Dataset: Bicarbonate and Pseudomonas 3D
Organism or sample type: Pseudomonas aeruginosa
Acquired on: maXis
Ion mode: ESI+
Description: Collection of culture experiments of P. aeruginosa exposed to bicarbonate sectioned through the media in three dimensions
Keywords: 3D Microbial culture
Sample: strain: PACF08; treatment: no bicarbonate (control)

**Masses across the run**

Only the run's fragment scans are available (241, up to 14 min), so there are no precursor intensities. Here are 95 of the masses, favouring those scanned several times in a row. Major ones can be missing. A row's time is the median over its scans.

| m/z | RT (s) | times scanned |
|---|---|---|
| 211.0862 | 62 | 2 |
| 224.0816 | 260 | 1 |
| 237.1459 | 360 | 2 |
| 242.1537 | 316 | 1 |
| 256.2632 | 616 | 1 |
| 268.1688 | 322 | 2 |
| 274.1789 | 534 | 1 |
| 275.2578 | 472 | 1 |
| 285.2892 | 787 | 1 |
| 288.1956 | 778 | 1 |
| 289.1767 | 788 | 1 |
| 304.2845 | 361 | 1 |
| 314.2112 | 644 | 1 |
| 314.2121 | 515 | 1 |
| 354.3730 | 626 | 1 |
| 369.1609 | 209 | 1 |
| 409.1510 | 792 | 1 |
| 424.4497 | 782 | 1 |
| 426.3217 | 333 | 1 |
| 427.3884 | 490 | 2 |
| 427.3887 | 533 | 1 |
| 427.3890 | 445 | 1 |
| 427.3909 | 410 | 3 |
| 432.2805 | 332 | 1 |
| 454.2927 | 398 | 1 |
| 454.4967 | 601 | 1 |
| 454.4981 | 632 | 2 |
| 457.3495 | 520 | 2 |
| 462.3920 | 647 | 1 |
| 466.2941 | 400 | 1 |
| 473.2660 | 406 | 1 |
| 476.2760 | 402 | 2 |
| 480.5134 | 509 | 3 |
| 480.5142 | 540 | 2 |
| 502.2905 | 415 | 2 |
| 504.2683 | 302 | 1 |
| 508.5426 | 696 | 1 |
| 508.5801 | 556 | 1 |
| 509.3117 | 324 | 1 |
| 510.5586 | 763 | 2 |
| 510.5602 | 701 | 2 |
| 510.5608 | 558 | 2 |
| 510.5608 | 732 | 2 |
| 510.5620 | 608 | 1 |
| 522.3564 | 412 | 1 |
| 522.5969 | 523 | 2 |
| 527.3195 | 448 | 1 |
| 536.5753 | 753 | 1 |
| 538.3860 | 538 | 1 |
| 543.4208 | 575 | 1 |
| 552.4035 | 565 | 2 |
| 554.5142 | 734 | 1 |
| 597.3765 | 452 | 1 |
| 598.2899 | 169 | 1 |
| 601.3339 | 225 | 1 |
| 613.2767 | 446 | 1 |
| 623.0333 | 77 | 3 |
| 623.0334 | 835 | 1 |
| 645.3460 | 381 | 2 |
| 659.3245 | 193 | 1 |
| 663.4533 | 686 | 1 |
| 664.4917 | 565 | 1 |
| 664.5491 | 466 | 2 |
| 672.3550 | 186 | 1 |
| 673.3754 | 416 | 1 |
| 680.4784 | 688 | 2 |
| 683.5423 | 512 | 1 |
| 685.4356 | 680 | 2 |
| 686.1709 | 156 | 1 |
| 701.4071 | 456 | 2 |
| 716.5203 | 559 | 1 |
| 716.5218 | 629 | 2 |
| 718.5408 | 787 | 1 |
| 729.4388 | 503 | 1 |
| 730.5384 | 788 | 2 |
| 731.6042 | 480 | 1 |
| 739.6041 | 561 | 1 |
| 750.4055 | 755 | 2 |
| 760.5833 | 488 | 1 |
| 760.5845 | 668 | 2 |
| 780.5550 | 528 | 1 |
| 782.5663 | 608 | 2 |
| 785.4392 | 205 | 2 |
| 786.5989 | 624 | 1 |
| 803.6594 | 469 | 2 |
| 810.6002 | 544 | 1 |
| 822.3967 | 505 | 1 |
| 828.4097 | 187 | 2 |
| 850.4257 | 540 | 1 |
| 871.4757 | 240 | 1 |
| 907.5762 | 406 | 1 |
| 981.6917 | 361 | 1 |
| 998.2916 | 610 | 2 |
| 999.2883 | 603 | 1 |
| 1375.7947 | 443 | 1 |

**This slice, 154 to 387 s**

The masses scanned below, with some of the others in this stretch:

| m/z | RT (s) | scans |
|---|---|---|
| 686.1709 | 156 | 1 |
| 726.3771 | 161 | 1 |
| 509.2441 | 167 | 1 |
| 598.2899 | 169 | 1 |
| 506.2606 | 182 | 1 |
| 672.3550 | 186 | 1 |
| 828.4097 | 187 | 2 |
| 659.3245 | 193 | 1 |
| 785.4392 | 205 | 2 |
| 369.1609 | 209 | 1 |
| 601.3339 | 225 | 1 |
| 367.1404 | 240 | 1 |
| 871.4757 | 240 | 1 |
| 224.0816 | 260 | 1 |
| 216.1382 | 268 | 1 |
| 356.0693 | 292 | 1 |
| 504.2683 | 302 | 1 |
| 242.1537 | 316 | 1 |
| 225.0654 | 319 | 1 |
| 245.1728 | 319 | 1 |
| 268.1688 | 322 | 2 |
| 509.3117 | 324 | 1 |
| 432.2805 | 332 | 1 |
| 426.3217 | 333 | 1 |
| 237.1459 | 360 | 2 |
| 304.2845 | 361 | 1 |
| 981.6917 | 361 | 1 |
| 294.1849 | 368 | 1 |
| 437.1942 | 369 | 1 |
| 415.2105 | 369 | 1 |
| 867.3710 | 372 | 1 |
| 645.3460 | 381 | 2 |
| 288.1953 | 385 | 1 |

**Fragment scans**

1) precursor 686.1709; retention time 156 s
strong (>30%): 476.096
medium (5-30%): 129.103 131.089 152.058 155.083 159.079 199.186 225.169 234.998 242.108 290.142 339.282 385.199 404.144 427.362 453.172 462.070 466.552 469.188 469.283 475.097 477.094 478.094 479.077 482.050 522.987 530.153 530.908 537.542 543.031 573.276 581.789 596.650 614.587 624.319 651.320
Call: Assigned product ions: 543.031 C25H16N2NaO7S2+, 131.089 C7H15S+, 129.103 C6H13N2O+. Ion formula probably C32H33N5NaO7S2+.

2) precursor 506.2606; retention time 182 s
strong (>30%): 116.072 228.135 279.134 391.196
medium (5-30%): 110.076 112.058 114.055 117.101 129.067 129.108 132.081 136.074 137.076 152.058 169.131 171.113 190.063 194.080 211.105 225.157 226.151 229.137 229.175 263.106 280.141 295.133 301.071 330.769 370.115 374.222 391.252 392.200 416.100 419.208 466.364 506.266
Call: By mass alone: 132.081 C9H10N+, 117.101 C5H13N2O+, 116.072 C5H10NO2+, 114.055 C5H8NO2+.

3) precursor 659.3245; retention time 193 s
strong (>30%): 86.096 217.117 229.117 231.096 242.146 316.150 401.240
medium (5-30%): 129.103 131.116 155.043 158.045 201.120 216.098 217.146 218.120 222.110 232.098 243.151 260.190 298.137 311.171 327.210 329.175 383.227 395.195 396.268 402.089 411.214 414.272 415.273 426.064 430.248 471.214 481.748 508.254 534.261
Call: By mass alone: 129.103 C6H13N2O+, 86.096 C5H12N+. Commonly read as 86.096 (leucine or isoleucine immonium), though other structures fit.

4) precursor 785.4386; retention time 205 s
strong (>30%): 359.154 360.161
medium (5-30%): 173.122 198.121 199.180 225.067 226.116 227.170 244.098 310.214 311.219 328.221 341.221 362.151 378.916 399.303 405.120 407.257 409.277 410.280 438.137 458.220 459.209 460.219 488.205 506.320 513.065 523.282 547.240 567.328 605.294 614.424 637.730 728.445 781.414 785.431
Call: Ion C35H61N8O12+, likely [M+H]+ of C35H60N8O12; structure open. A better scan would help confirm this.

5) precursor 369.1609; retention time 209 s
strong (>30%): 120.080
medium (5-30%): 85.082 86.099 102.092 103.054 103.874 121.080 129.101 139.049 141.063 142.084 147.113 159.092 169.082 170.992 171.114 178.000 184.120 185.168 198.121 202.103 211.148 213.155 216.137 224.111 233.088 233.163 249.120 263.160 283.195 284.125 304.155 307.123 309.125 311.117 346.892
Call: By mass alone: 120.080 C8H10N+, 103.054 C8H7+. Commonly read as 120.080 (phenylalanine immonium), though other structures fit.

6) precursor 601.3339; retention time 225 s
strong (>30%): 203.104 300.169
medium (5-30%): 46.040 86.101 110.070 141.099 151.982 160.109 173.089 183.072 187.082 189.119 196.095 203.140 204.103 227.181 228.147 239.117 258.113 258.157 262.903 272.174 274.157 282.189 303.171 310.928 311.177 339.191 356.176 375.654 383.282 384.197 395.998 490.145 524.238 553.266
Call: Ion C30H45N6O7+, likely [M+H]+ of C30H44N6O7; structure open. A better scan would help confirm this.
Possible structures for C30H44N6O7 [M+H]+ (probability): CC(C)CC(N)C(=O)NC(Cc1c[nH]c2ccccc12)C(=O)NC(C(=O)N1CCCC1C(=O)NC(CO)C(=O)O)C(C)C (in silico) 12%; CCC(C)C(N)C(=O)NC(Cc1c[nH]c2ccccc12)C(=O)NC(C(=O)N1CCCC1C(=O)NC(CO)C(=O)O)C(C)C (in silico) 4%; none of these 84%

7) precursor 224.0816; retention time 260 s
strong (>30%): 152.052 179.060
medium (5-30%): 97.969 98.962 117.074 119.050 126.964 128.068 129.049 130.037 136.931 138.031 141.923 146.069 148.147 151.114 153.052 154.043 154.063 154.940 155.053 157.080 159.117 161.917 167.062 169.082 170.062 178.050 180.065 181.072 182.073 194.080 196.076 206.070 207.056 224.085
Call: Mass differences fit NH3 to 207.056, CH3NO to 179.060. Ion C13H10N3O+, likely [M+H]+ of C13H9N3O; structure open. Much of the strong signal is not assigned to this ion.

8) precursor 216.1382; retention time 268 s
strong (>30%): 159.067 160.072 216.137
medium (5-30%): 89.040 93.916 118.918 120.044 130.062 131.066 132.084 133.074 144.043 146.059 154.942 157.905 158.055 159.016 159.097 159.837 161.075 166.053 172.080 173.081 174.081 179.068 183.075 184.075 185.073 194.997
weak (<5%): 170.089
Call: Ion C14H18NO+, likely [M+H]+ of C14H17NO; structure open. Much of the strong signal is not assigned to this ion.

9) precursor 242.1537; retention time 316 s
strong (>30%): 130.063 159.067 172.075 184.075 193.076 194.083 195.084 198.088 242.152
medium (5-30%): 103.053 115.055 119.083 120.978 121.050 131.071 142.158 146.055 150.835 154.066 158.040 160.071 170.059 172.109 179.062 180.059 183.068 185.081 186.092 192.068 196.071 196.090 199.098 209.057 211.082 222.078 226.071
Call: Mass differences fit C4H8 to 186.092. By mass alone: 115.055 C9H7+.

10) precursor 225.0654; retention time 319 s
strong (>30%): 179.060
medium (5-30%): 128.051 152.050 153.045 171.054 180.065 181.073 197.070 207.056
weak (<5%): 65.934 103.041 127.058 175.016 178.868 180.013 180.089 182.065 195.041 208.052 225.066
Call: Mass differences fit CH2O2 to 179.060. Assigned product ions: 207.056 C13H7N2O+, 197.070 C12H9N2O+, 179.060 C12H7N2+, 152.050 C11H6N+, 128.051 C9H6N+. [M+H]+ of C13H8N2O2; a weak lead is phenazine-1-carboxylic acid, O=C(O)c1cccc2nc3ccccc3nc12 or something close to it.

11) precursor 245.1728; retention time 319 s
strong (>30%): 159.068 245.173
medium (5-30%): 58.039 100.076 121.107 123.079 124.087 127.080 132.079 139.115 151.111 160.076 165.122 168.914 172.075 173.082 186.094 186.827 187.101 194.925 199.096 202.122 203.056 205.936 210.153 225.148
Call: Ion formula probably C16H22NO+. What was isolated is the M+1 isotope of that ion.

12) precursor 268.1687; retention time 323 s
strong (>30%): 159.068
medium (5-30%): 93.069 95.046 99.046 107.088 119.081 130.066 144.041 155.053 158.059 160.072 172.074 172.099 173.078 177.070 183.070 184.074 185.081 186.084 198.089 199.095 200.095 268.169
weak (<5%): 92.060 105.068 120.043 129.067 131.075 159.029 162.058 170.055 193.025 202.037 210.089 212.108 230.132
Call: Ion C18H22NO+, likely [M+H]+ of C18H21NO; structure open. A better scan would help confirm this.
Possible structures for C18H21NO [M+H]+ (probability): 2-nona-3,6-dienyl-1H-quinolin-4-one, CCC=CCC=CCCc1cc(=O)c2ccccc2[nH]1 10%; CCCC(C)=C1CC1c1[nH]c2ccccc2c(=O)c1C 7%; none of these 83%

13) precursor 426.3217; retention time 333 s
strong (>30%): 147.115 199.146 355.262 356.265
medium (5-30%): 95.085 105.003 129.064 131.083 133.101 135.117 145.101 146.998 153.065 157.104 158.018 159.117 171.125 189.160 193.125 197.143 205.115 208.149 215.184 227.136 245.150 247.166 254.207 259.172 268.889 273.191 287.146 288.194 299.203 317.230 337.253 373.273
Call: Fragments: 373.273 C24H37O3+, 355.262 C24H35O2+, 199.146 C15H19+, 159.117 C12H15+, 145.101 C11H13+, 135.117 C10H15+. Ion C24H44NO5+, likely [M+NH4]+ of C24H40O5; structure open.

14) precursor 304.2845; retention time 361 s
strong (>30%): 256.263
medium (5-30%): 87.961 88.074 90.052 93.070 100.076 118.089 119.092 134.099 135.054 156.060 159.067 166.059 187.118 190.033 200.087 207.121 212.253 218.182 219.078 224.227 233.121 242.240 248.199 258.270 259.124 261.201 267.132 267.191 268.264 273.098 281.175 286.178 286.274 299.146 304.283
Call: Mass differences fit 2 H2O to 268.264. Ion formula probably C17H38NO3+.

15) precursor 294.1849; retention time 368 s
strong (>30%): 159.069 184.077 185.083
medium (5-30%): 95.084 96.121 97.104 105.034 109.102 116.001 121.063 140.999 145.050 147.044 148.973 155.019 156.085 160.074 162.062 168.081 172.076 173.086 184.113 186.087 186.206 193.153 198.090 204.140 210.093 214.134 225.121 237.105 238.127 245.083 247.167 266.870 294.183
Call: By mass alone: 109.102 C8H13+.

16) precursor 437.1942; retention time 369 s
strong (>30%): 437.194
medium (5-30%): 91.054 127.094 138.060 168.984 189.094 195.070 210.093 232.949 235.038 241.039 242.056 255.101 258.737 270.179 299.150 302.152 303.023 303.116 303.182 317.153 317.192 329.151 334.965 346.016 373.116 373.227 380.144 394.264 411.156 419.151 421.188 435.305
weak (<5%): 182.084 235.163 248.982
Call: Ion formula probably C24H30NaO6+. A better scan would help confirm this.

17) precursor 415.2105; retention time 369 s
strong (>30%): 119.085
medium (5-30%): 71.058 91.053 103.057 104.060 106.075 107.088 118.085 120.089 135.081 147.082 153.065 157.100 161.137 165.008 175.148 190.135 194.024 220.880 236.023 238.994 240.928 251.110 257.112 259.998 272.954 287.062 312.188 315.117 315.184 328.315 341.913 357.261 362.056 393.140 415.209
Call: Ion formula probably C22H32NaO6+. Much of the strong signal is not assigned to this ion.

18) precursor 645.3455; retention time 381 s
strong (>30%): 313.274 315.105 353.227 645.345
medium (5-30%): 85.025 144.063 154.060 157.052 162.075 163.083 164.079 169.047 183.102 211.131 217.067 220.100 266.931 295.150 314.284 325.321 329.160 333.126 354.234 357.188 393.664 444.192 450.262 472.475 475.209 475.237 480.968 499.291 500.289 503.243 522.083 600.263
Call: Peaks explained: 503.243 C22H40NaO11+, 499.291 C26H43O9+, 329.160 C16H25O7+, 313.274 C19H37O3+. Ion formula probably C30H54NaO13+.

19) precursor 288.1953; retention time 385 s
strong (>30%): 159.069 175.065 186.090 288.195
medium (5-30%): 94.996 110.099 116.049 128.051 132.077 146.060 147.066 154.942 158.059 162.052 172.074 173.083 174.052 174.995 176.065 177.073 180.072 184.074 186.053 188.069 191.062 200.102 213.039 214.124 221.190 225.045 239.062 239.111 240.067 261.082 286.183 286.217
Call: Peaks explained: 186.090 C12H12NO+, 158.059 C10H8NO+. Ion formula C18H26NO2+; adduct and structure open.

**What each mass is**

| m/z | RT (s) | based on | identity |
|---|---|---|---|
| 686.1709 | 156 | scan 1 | tentatively C32H33N5NaO7S2+ |
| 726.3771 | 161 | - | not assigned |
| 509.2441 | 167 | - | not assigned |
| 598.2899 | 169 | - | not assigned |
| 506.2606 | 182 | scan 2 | not assigned |
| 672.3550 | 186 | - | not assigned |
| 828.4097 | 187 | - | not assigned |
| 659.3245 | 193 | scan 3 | not assigned |
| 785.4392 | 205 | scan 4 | probably C35H60N8O12 [M+H]+ |
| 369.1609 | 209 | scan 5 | not assigned |
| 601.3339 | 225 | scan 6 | probably C30H44N6O7 [M+H]+ |
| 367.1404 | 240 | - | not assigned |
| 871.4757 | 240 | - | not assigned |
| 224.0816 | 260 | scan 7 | probably C13H9N3O [M+H]+ (the spectrum may be mixed) |
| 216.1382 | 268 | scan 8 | probably C14H17NO [M+H]+ (the spectrum may be mixed) |
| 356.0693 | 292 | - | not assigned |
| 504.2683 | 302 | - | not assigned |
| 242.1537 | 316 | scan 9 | not assigned |
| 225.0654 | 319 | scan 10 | tentatively phenazine-1-carboxylic acid or an isomer, C13H8N2O2 [M+H]+ |
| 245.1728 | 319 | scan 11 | perhaps an isotope peak of C16H22NO+ |
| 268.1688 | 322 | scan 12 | probably C18H21NO [M+H]+ |
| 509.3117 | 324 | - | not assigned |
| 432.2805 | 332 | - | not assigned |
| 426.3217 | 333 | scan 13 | probably C24H40O5 [M+NH4]+ |
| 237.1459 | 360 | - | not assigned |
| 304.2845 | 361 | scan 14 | tentatively C17H38NO3+ |
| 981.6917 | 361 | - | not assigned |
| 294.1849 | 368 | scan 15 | not assigned |
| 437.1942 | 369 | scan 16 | tentatively C24H30NaO6+ |
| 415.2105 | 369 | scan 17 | tentatively C22H32NaO6+ (the spectrum may be mixed) |
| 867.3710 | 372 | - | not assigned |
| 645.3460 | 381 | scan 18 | tentatively C30H54NaO13+ |
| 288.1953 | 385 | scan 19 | probably C18H26NO2+ |